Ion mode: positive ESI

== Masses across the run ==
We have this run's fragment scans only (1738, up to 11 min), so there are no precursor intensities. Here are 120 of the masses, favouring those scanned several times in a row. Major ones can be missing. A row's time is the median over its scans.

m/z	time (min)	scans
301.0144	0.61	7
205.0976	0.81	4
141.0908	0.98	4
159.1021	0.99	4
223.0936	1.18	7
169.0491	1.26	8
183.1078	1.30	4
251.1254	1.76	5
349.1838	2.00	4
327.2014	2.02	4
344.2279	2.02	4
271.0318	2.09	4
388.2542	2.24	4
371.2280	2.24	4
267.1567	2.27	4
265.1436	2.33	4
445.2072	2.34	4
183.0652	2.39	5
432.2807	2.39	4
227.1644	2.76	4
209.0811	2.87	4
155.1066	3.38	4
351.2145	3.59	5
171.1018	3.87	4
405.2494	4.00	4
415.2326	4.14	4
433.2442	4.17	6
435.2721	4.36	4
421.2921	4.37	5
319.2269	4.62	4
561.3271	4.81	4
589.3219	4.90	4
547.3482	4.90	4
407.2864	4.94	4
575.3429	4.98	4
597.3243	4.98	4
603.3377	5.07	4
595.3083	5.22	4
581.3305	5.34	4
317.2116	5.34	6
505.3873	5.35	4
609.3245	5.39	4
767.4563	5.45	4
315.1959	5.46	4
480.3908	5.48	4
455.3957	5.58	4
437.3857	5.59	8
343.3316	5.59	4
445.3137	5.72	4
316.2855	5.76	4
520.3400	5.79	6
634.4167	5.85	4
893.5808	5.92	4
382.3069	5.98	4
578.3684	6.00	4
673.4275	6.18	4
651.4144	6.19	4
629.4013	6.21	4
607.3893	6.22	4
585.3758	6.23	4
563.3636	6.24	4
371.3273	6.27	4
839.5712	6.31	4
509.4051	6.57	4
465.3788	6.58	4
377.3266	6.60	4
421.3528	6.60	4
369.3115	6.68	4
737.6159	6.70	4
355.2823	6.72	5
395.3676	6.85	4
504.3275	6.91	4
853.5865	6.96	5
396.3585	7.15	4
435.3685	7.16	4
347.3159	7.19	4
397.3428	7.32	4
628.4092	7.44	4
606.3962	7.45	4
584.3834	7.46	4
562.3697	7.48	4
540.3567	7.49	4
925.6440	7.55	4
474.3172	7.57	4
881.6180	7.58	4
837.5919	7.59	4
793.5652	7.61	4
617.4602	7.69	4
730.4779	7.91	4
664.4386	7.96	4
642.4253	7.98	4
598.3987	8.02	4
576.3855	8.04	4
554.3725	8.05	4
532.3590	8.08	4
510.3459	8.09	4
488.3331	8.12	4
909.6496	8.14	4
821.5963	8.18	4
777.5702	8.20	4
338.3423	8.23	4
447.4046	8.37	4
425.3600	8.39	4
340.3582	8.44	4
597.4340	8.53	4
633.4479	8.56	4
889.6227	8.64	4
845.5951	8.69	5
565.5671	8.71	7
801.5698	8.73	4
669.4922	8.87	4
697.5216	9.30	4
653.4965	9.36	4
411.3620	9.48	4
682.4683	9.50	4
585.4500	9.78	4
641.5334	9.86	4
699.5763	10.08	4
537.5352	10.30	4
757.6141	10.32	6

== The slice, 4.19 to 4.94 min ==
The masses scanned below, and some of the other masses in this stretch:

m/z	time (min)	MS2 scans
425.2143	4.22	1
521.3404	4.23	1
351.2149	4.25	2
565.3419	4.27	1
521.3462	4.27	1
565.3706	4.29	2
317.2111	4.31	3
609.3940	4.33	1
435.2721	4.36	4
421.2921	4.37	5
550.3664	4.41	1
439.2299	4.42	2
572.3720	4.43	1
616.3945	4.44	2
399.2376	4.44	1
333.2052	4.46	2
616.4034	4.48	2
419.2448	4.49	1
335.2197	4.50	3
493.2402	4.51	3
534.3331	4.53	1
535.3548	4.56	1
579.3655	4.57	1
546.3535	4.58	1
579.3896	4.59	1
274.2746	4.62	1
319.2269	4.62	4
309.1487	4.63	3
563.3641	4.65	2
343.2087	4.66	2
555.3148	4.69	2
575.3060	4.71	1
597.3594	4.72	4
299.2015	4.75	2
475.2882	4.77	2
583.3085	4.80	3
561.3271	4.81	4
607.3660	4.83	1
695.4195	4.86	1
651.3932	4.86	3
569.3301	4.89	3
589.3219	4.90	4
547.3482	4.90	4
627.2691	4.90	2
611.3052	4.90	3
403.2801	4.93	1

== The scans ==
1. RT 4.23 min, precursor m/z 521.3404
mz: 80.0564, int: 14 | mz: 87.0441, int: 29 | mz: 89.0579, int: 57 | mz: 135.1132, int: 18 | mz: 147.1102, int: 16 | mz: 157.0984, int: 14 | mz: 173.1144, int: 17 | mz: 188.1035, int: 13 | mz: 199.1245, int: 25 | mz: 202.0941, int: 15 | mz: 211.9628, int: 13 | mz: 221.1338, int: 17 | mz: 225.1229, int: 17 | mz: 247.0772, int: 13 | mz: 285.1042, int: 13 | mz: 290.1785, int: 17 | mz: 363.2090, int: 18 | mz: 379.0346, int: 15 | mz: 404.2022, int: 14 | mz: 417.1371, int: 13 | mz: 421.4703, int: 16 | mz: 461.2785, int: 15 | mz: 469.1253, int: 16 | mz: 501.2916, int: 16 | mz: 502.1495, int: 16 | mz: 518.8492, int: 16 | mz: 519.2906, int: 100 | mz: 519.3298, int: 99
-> By mass alone: 87.0441 C4H7O2+.

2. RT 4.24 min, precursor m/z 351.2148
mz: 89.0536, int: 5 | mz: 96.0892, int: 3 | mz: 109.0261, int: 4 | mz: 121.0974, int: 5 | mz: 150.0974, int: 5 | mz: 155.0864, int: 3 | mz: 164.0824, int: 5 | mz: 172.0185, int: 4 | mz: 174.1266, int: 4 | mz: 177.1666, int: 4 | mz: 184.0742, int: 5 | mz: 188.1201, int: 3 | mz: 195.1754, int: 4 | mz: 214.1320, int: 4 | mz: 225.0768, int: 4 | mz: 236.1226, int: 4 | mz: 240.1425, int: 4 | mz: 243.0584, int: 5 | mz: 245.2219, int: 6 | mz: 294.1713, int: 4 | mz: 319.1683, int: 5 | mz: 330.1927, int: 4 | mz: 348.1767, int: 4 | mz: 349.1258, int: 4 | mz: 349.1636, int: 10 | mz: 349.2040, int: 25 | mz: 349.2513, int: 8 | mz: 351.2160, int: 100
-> Tentative composition C20H31O5+. This scan alone may not settle the call.

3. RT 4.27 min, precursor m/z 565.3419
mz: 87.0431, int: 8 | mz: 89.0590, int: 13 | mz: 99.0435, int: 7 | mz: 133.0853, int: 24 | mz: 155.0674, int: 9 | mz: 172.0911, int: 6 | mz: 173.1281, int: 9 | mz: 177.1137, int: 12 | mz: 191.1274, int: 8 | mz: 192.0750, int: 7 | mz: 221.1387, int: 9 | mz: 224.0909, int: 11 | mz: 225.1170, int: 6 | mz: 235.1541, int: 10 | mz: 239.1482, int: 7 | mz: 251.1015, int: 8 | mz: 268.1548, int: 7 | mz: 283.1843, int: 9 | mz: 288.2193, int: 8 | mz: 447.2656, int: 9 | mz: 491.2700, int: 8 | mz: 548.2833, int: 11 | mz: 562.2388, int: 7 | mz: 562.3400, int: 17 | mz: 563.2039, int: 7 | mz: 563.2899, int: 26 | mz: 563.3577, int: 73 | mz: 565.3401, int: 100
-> By mass alone: 173.1281 C8H17N2O2+, 89.0590 C4H9O2+, 87.0431 C4H7O2+. Commonly read as 89.0590 (polyethylene glycol unit), though other structures fit.

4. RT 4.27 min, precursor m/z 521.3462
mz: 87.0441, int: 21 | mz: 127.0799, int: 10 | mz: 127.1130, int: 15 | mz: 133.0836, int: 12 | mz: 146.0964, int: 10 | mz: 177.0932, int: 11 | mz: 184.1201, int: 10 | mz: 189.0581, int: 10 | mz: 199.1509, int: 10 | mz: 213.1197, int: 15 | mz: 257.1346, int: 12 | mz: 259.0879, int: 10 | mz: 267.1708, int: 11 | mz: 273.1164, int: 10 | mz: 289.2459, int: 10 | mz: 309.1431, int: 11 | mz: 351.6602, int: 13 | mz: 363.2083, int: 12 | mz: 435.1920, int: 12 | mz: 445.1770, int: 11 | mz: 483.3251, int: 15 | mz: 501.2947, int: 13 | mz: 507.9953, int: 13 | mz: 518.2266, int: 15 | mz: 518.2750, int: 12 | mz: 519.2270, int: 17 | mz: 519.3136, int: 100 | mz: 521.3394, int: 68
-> By mass alone: 146.0964 C10H12N+, 87.0441 C4H7O2+.

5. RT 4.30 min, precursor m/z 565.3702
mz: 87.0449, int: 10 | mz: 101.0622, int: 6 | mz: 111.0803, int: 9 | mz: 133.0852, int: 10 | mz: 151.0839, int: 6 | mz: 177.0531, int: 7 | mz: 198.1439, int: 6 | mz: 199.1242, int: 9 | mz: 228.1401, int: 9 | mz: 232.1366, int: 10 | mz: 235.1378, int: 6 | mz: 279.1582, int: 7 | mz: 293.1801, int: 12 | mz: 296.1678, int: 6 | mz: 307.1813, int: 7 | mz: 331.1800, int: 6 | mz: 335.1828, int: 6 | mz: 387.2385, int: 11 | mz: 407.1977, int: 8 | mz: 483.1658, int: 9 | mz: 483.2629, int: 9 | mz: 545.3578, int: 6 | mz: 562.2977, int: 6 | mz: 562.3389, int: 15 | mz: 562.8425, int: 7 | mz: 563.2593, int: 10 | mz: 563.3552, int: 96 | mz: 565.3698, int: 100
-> By mass alone: 111.0803 C7H11O+.

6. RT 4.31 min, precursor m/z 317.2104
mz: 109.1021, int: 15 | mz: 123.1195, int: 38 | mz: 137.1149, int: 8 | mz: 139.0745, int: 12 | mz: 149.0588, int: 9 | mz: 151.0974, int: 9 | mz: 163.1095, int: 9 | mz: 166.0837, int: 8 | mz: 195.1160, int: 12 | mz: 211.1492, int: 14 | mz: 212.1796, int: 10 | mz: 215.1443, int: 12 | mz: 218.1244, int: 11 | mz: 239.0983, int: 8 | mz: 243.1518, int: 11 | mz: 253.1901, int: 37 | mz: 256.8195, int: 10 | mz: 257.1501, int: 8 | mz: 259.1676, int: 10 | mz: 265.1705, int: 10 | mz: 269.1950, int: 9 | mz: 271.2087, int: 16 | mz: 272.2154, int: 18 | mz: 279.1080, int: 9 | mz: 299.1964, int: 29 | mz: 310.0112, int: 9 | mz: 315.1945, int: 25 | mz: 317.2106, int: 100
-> Tentative composition C20H29O3+.

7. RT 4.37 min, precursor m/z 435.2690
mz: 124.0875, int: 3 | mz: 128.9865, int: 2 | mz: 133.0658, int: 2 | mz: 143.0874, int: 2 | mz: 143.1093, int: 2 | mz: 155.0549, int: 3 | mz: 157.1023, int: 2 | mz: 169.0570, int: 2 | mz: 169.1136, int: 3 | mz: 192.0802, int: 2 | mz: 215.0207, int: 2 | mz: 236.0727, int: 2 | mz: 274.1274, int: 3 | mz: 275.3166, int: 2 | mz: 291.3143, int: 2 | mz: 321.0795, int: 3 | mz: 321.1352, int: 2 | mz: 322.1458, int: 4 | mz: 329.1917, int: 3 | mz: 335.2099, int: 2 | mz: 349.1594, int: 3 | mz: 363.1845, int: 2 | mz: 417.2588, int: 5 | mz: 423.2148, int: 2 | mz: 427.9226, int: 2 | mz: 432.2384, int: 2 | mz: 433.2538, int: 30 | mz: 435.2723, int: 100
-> Losses from the precursor: H2O to 417.2588. Formula candidates: C20H39N2O8+, score 0.36.

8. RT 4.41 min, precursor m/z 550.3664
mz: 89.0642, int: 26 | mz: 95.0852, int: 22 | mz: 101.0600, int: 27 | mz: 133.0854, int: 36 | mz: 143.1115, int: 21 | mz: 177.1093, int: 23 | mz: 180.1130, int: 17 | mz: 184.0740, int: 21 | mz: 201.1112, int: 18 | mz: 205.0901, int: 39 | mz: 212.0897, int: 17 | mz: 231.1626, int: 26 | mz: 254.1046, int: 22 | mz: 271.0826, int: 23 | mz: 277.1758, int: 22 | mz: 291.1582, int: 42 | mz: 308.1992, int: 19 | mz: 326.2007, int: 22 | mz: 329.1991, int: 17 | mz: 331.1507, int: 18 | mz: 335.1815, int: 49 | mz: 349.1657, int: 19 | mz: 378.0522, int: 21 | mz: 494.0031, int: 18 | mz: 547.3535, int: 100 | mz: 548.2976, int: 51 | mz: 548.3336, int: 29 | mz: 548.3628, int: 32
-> By mass alone: 101.0600 C5H9O2+, 95.0852 C7H11+.

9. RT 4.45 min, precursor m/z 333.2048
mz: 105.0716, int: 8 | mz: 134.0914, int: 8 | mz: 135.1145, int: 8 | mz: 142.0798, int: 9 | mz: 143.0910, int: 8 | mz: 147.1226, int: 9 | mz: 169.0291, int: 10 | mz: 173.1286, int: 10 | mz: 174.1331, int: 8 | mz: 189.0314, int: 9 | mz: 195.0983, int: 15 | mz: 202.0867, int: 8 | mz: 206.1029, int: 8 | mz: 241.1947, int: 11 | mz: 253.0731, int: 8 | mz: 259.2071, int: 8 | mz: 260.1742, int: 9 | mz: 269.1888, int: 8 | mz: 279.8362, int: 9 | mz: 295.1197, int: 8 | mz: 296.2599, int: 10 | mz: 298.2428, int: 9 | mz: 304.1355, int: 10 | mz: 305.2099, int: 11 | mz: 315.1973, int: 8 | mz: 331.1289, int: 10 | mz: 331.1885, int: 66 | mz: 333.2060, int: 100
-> Ion formula C20H29O4+; adduct and structure open. This scan alone may not settle the call.

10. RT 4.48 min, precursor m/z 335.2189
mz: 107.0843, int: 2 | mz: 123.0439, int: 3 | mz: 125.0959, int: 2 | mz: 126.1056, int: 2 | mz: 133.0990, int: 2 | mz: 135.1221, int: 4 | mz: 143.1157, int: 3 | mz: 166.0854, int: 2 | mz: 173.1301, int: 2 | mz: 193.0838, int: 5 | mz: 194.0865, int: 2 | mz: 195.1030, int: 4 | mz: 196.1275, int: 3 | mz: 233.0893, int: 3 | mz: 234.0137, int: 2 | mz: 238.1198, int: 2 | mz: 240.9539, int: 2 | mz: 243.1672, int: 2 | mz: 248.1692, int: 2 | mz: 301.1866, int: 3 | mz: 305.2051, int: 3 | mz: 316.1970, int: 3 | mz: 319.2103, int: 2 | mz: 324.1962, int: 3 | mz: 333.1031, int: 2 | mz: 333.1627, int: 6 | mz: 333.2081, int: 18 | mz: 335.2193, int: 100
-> Tentative composition C18H32NaO4+. This scan alone may not settle the call.

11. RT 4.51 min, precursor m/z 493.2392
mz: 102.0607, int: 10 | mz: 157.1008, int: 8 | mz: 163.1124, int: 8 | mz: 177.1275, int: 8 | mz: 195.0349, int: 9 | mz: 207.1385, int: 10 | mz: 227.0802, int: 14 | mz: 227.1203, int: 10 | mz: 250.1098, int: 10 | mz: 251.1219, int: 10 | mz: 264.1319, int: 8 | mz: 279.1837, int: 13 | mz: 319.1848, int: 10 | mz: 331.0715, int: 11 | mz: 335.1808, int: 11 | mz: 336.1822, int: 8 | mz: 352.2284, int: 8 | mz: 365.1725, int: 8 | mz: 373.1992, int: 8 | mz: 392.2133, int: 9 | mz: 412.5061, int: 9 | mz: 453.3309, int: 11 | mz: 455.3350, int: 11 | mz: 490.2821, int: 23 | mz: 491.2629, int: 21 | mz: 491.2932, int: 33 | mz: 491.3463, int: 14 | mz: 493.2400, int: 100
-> By mass alone: 157.1008 C12H13+.

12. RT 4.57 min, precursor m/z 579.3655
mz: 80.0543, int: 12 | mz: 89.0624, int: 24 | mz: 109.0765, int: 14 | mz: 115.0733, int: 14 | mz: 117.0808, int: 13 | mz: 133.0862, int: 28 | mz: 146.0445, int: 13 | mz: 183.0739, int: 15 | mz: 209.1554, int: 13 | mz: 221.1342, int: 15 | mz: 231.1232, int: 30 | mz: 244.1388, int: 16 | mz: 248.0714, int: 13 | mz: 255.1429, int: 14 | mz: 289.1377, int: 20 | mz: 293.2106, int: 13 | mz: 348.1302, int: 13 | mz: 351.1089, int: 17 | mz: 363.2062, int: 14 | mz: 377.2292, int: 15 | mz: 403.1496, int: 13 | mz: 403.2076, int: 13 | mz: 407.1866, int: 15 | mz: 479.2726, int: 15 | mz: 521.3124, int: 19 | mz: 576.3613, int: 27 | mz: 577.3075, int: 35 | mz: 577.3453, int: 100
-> By mass alone: 133.0862 C6H13O3+, 109.0765 C6H9N2+. Commonly read as 133.0862 (polyethylene glycol unit), though other structures fit.

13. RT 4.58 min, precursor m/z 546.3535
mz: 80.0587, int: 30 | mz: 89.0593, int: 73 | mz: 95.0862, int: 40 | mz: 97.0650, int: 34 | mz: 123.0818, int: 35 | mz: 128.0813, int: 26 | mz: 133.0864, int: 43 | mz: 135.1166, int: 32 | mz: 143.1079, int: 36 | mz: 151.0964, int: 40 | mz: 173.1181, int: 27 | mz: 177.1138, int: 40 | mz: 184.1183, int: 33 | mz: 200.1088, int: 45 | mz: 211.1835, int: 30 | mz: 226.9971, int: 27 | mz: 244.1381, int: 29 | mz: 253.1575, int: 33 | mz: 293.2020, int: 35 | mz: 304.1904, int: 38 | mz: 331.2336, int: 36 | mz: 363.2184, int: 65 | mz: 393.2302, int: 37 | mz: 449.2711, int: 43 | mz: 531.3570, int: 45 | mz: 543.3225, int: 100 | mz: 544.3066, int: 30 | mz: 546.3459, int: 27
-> By mass alone: 135.1166 C10H15+, 133.0864 C6H13O3+, 128.0813 C5H10N3O+, 97.0650 C6H9O+, 89.0593 C4H9O2+. Commonly read as 133.0864 (polyethylene glycol unit), 89.0593 (polyethylene glycol unit), though other structures fit.

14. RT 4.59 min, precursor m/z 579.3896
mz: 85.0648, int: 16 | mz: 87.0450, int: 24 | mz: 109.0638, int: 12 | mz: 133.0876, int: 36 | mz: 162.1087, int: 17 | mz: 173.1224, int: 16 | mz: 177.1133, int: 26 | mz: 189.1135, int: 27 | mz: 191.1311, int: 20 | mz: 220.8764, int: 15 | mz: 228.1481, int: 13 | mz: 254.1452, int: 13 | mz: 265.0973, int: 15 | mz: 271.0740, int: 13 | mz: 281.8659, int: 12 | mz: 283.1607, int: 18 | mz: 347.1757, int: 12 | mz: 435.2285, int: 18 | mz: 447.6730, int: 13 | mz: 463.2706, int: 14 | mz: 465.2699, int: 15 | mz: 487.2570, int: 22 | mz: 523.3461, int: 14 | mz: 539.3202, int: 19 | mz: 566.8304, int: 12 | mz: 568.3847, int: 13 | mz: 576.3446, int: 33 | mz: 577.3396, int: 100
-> By mass alone: 85.0648 C5H9O+.

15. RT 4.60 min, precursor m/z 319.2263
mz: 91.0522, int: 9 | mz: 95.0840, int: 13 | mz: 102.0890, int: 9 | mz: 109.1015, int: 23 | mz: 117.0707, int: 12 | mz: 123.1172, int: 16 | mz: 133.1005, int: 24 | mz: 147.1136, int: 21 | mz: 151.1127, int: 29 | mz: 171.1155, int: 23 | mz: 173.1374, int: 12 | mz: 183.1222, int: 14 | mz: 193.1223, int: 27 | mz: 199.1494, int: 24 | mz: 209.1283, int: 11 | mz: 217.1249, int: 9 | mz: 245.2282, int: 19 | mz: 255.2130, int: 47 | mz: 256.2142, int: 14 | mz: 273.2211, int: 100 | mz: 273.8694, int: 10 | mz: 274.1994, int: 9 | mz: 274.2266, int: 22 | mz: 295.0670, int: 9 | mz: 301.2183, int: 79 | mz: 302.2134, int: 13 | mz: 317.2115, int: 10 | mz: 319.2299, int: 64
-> Losses from the precursor: CH2O2 to 273.2211. By mass alone: 133.1005 C10H13+, 123.1172 C9H15+, 109.1015 C8H13+.

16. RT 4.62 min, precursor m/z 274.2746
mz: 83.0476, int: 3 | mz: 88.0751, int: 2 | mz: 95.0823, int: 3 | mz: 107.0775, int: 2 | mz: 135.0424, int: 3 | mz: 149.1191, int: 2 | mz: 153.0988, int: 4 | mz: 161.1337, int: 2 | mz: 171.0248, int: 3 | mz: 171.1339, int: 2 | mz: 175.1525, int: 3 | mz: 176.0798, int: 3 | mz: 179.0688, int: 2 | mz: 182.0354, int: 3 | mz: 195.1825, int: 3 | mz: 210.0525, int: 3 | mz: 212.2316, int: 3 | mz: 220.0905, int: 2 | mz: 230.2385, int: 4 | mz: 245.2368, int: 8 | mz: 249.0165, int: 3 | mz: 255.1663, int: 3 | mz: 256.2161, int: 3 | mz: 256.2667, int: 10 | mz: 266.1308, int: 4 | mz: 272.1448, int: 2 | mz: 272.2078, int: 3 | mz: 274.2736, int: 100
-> Tentative composition C16H36NO2+.

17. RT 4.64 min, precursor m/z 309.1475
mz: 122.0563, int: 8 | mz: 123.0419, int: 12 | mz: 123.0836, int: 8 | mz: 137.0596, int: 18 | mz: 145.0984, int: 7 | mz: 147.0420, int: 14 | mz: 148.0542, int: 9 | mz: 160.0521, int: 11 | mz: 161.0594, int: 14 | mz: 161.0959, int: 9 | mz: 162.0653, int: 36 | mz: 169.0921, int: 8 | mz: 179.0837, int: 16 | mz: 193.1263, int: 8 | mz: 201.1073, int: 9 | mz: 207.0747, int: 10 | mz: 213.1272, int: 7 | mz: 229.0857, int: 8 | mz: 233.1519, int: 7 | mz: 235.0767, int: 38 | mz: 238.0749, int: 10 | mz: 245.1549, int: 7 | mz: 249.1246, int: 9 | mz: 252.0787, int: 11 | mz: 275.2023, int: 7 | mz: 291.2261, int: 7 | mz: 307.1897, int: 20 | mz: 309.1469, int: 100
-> Ion formula C20H21O3+; adduct and structure open. This scan alone may not settle the call.

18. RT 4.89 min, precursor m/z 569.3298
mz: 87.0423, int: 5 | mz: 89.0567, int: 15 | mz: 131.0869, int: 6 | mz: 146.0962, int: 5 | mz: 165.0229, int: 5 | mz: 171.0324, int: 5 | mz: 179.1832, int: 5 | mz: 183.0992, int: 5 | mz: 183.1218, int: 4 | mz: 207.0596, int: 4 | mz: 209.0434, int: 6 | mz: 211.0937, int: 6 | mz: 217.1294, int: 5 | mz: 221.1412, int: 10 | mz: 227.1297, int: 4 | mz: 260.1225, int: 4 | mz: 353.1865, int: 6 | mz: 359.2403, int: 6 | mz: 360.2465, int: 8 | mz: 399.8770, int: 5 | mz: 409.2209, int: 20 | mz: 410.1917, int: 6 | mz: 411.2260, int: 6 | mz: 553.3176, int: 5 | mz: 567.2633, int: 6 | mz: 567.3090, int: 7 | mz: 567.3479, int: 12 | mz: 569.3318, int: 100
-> Tentative composition C30H49O10+. This scan alone may not settle the call.

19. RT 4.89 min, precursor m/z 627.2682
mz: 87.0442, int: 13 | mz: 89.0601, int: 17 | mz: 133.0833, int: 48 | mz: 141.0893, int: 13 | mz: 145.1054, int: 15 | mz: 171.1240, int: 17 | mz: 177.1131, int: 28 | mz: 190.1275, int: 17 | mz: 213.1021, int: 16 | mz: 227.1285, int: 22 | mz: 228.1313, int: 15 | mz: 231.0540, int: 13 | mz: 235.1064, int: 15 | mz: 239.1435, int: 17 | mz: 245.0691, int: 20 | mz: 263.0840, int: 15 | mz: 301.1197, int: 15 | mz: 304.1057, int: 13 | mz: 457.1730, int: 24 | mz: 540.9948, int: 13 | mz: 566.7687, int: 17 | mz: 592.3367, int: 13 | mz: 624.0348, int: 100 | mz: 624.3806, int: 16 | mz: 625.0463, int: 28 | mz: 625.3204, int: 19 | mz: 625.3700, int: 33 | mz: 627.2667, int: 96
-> By mass alone: 89.0601 C4H9O2+, 87.0442 C4H7O2+. Commonly read as 89.0601 (polyethylene glycol unit), though other structures fit.

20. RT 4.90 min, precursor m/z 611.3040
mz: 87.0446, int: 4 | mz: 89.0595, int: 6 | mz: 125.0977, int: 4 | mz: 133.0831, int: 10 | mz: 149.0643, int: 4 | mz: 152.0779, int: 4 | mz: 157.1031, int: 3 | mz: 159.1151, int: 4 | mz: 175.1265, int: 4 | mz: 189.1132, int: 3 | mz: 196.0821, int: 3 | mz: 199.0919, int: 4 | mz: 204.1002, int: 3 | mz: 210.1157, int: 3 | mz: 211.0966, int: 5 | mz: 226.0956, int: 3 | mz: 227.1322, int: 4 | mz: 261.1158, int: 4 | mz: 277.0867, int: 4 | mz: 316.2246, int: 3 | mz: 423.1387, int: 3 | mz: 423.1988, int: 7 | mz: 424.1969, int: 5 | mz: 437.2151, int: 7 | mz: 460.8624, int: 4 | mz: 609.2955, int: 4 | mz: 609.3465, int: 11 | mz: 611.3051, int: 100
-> Tentative composition C29H48NaO12+. This scan alone may not settle the call.

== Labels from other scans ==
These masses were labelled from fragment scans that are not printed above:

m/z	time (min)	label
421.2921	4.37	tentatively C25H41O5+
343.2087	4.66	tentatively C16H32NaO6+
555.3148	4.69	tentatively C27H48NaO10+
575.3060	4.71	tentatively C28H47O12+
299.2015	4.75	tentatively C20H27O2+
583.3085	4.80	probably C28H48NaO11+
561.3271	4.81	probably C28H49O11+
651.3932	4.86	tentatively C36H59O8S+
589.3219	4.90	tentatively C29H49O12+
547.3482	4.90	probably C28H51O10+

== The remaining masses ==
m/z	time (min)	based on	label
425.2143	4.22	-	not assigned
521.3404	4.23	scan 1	not assigned
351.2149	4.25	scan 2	tentatively C20H31O5+
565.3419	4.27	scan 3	not assigned
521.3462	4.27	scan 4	not assigned
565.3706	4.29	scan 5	not assigned
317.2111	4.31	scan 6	tentatively C20H29O3+
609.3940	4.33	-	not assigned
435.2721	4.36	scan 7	not assigned
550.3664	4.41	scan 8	not assigned
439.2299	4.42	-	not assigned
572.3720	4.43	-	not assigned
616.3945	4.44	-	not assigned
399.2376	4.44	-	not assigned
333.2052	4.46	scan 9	probably C20H29O4+
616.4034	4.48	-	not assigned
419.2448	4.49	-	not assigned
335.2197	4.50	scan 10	tentatively C18H32NaO4+
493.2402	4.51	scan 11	not assigned
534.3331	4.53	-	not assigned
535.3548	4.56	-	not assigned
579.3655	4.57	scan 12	not assigned
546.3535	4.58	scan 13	not assigned
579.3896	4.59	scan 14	not assigned
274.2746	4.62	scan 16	tentatively C16H36NO2+
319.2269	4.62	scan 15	not assigned
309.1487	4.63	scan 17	probably C20H21O3+
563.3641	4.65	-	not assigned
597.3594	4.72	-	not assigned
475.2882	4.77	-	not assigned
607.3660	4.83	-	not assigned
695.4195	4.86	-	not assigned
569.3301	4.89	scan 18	tentatively C30H49O10+
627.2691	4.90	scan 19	not assigned
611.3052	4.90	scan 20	tentatively C29H48NaO12+
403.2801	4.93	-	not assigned